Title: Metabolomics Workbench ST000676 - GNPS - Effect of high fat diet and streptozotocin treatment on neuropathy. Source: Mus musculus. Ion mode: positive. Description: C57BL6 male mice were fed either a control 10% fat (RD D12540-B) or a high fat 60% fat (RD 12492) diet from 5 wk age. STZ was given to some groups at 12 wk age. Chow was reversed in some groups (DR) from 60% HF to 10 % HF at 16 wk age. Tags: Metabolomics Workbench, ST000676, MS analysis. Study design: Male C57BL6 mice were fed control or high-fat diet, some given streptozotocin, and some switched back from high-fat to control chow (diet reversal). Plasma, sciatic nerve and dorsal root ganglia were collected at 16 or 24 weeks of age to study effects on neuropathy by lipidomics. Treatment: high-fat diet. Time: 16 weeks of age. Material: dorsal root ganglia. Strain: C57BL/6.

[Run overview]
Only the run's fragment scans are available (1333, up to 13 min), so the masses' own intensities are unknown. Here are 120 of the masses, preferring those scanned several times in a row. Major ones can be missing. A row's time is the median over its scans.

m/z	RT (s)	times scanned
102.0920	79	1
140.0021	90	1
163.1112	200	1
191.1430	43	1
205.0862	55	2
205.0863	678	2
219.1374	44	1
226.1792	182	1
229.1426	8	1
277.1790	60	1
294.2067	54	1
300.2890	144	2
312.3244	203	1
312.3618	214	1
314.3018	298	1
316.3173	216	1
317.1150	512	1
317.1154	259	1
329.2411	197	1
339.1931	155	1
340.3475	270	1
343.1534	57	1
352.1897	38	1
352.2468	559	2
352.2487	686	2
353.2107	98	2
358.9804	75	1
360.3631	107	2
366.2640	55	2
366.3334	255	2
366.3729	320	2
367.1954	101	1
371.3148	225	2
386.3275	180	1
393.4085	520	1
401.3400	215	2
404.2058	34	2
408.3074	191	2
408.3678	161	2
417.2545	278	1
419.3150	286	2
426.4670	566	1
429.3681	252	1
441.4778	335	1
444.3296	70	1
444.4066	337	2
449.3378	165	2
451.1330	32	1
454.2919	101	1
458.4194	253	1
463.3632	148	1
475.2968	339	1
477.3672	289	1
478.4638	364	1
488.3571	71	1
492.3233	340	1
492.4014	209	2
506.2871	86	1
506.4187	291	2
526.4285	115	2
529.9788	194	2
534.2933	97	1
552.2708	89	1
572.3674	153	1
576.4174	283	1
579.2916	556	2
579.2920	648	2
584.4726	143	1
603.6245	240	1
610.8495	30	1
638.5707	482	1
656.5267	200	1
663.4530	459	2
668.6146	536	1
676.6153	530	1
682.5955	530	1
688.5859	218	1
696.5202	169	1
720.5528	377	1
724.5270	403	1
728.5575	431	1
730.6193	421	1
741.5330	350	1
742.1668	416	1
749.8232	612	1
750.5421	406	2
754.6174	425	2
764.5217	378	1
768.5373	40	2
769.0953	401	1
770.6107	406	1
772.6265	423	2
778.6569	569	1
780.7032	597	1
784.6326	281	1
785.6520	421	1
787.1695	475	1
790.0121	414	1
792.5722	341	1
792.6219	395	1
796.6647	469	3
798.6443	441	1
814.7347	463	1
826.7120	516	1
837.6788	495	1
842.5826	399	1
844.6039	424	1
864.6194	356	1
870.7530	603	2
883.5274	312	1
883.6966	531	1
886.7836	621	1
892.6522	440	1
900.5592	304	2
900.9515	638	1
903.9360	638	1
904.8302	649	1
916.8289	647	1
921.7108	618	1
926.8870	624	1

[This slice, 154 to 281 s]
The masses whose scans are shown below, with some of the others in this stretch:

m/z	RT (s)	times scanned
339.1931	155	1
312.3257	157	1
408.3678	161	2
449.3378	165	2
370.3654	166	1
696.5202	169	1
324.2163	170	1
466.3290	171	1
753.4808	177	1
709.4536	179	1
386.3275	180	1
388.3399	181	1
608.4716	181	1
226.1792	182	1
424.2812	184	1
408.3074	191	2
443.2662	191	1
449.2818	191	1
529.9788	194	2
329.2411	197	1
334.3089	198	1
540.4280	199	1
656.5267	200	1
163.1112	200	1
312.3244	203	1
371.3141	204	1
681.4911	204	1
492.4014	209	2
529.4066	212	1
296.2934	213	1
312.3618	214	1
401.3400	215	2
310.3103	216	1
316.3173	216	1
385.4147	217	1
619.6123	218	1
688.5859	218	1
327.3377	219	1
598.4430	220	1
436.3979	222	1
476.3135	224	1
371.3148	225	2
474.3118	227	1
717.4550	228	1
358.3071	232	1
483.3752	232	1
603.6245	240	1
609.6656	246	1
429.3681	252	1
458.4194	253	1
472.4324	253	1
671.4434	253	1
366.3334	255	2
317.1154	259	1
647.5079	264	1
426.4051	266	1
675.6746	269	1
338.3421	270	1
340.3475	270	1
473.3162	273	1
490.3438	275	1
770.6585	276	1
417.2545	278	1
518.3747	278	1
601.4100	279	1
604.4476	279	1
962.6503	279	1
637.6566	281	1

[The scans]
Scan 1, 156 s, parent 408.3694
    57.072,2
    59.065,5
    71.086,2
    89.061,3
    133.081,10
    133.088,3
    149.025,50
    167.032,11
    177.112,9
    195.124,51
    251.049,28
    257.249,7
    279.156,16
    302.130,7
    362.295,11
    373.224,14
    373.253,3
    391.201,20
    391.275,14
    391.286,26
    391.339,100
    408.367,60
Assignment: Ion formula probably C22H50NO5+. This scan alone may not settle the call.

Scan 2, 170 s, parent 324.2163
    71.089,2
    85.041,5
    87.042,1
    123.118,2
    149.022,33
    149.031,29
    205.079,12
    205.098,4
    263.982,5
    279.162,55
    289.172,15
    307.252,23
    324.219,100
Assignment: The ion is C18H30NO4+. This scan alone may not settle the call.

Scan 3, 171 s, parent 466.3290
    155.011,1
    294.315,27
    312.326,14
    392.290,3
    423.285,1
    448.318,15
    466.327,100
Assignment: Assigned product ions: 448.318 C23H47NO5P+, 423.285 C21H44O6P+, 312.326 C20H42NO+, 294.315 C20H40N+. Ion C23H49NO6P+, likely [M+H]+ of C23H48NO6P; structure open. (p = 0.98)

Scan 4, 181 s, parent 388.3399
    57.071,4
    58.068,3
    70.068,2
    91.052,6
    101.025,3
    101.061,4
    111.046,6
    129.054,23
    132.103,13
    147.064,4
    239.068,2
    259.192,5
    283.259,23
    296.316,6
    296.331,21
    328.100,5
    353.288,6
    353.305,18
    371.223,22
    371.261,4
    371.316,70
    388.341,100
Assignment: Fragment formulas: 371.316 C22H43O4+, 129.054 C6H9O3+. The ion is C22H46NO4+. (p = 0.96)

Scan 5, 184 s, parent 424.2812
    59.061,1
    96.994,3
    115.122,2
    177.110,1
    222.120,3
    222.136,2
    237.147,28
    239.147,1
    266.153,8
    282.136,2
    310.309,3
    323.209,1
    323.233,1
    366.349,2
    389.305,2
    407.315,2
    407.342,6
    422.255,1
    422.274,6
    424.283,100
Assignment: Ion formula probably C27H38NO3+. This scan alone may not settle the call.

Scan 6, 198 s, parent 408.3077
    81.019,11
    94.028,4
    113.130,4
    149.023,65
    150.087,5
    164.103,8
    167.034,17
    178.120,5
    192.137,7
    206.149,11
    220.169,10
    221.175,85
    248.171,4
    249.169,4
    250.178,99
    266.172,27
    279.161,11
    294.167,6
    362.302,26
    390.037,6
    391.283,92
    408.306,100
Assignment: Mass differences fit NH3 to 391.283, CH2O2 to 362.302. Ranked ion formulas (unconfirmed): C22H43NNaO4+ 0.15.

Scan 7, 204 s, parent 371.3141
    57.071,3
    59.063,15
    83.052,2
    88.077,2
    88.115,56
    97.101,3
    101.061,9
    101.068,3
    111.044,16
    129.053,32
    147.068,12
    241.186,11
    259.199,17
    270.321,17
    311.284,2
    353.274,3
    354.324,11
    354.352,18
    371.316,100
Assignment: The ion is C22H43O4+. This scan alone may not settle the call.

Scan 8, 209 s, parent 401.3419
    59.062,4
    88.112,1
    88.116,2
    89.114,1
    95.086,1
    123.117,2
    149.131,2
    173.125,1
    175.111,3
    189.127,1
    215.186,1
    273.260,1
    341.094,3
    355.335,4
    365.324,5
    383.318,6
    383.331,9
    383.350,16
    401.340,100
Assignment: Mass differences fit H2O to 383.331. Ion formula probably C27H45O2+. This scan alone may not settle the call.

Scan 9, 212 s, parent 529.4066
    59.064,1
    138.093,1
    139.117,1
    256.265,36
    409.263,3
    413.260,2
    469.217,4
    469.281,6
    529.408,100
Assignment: The ion is C28H58NaO7+. This ion alone may not settle the call.

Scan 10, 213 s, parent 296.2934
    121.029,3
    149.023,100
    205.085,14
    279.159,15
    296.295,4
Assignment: Ion formula probably C19H38NO+. The call may need more than this one scan. Much of the strong signal is not assigned to this ion.

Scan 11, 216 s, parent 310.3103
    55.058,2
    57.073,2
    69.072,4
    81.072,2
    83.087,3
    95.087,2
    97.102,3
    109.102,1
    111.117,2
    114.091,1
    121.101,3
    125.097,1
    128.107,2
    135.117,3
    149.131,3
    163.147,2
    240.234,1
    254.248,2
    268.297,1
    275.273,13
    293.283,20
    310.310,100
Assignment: Peaks explained: 293.283 C20H37O+, 275.273 C20H35+. The ion is C20H40NO+. (p = 0.99)

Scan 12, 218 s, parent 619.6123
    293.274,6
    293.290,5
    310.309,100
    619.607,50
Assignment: The ion at 310.309 would be the monomer if this is a proton-bound dimer. Ranked ion formulas (unconfirmed): C40H79N2O2+ 0.75. If right, neutral C40H78N2O2, [M+H]+.

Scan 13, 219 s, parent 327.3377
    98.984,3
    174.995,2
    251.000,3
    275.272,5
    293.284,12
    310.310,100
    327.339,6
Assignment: Ion formula probably C20H43N2O+. This ion alone may not settle the call. (p = 0.62)

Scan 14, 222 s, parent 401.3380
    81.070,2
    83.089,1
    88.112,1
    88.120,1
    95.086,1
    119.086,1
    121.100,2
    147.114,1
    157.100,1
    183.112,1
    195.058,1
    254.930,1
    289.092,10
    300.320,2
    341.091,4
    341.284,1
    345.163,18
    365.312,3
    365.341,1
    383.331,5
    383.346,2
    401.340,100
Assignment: Ion formula probably C27H45O2+. This scan alone may not settle the call.

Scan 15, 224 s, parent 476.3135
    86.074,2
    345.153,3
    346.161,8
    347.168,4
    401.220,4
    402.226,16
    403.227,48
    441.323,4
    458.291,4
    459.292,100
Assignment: Ranked ion formulas (unconfirmed): C31H42NO3+ 0.21.

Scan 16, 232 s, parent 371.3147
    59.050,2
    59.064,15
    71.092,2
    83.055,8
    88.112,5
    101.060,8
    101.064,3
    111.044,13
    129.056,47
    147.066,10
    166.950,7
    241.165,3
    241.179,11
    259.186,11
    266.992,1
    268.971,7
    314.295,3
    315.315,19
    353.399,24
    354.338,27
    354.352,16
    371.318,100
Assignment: Assigned ions: 241.179 C14H25O3+, 129.056 C6H9O3+, 111.044 C6H7O2+. Ion C22H43O4+, likely [M+H]+ of C22H42O4; structure open.

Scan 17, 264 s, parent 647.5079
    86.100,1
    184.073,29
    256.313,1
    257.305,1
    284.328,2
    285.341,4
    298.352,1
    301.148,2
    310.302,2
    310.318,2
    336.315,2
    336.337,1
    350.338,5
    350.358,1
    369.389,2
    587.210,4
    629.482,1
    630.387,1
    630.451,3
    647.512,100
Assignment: sphingomyelin; SM 30:1;O2; C35H71N2O6P; [M+H]+.

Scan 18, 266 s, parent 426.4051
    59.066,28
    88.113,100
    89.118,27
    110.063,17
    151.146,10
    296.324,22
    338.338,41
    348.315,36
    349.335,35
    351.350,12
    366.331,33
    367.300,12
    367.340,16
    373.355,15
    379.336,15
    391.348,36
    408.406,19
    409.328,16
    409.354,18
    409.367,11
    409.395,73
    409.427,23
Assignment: By mass alone: 88.113 C5H14N+.

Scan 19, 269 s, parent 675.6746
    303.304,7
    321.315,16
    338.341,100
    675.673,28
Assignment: Peaks explained: 338.341 C22H44NO+, 321.315 C22H41O+, 303.304 C22H39+. The ion is C44H87N2O2+. (p = 0.98) Class: Fatty Acyls.

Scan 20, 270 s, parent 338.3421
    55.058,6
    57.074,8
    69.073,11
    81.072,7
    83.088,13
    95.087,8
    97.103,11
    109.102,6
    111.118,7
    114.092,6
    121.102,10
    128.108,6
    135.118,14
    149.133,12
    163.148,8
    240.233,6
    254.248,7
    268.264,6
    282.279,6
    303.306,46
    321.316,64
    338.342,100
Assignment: Mass differences fit NH3 to 321.316, H2O + NH3 to 303.306. Fragment formulas: 321.316 C22H41O+, 303.306 C22H39+, 149.133 C11H17+, 135.118 C10H15+. Tentatively the lipid FA 22:1 amide (C22H43NO, [M+H]+). (p = 0.51)

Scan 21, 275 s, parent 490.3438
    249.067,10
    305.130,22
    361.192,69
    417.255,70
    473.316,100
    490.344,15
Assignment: Mass differences fit NH3 to 473.316. Fragment formulas: 473.316 C29H46O3P+, 417.255 C25H38O3P+, 361.192 C21H30O3P+. Ion formula probably C29H49NO3P+. (p = 0.78)

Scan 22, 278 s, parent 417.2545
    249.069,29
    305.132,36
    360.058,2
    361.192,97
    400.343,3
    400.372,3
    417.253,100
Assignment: Peaks explained: 361.192 C21H30O3P+, 305.132 C17H22O3P+, 249.069 C13H14O3P+. Ion C25H38O3P+, likely [M+H]+ of C25H37O3P; structure open. (p = 0.90).
Ranked candidates for C25H37O3P [M+H]+: CC(C)(C)c1ccc(OP(C)(=O)Oc2ccc(C(C)(C)C)cc2C(C)(C)C)cc1 (in silico): 8%; Cc1ccc(OP(O)Oc2ccc(C(C)(C)C)cc2C(C)(C)C)c(C(C)(C)C)c1: 5%; Cc1cc(C(C)(C)C)ccc1OP(O)Oc1ccc(C(C)(C)C)cc1C(C)(C)C: 4%; not listed: 83%

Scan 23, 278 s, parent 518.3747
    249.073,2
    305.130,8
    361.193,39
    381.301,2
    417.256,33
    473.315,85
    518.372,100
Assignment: Ranked ion formulas (unconfirmed): C31H53NO3P+ 0.12.

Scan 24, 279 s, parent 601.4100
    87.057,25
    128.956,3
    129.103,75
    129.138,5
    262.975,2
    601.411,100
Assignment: By mass alone: 129.138 C7H17N2+, 129.103 C6H13N2O+.

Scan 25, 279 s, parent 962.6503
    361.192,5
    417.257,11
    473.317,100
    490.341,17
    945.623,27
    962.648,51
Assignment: Mass differences fit NH3 to 945.623. Ion formula probably C58H94NO6P2+. This ion alone may not settle the call. (p = 0.68)

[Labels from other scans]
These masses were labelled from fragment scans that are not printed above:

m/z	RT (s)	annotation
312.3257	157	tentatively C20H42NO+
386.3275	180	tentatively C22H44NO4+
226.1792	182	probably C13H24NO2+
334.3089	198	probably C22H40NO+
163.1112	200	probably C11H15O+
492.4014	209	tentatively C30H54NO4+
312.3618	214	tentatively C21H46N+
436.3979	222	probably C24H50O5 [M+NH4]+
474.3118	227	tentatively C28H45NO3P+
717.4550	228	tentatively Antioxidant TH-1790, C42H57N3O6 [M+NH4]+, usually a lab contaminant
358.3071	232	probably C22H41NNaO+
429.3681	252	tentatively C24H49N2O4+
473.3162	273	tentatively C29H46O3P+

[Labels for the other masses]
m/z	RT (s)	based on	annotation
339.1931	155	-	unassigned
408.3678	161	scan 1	tentatively C22H50NO5+
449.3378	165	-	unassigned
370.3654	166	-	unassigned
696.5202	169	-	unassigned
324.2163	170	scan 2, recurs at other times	probably C18H30NO4+ (perhaps background, or a peak's tail)
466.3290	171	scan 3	probably C23H48NO6P [M+H]+
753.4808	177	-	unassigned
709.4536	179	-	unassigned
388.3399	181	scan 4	C22H46NO4+
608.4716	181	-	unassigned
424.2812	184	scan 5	tentatively C27H38NO3+
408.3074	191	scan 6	unassigned
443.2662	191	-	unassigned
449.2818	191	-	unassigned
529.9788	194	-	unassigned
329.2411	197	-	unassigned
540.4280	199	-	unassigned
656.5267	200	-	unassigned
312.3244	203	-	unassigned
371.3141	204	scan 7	probably C22H43O4+
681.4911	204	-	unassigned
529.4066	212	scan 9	probably C28H58NaO7+
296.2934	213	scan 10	tentatively C19H38NO+ (the spectrum may be mixed)
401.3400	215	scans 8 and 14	tentatively C27H45O2+
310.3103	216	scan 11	C20H40NO+
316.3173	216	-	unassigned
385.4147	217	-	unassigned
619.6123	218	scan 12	unassigned
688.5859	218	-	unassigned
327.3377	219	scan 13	tentatively C20H43N2O+
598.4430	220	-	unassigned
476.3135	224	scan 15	unassigned
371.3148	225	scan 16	probably C22H42O4 [M+H]+
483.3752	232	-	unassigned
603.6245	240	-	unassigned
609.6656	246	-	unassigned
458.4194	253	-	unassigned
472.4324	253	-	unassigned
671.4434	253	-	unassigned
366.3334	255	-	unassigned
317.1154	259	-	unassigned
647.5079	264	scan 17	SM 30:1;O2, C35H71N2O6P [M+H]+
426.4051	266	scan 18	unassigned
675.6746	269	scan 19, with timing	probably [2M+H]+ of the molecule that gives 338.3421 (tentatively FA 22:1 amide), usually a lab contaminant
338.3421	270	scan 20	tentatively FA 22:1 amide, C22H43NO [M+H]+, usually a lab contaminant
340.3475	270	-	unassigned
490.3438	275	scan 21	tentatively C29H49NO3P+
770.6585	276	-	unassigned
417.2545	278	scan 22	probably C25H37O3P [M+H]+
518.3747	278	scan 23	unassigned
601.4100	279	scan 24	unassigned
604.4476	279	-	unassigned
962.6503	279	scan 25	tentatively C58H94NO6P2+
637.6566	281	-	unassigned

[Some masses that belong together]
- At 270 s, 2 masses probably come from one molecule, tentatively FA 22:1 amide (C22H43NO), usually a lab contaminant: 338.3421 [M+H]+ and 675.6746 [2M+H]+.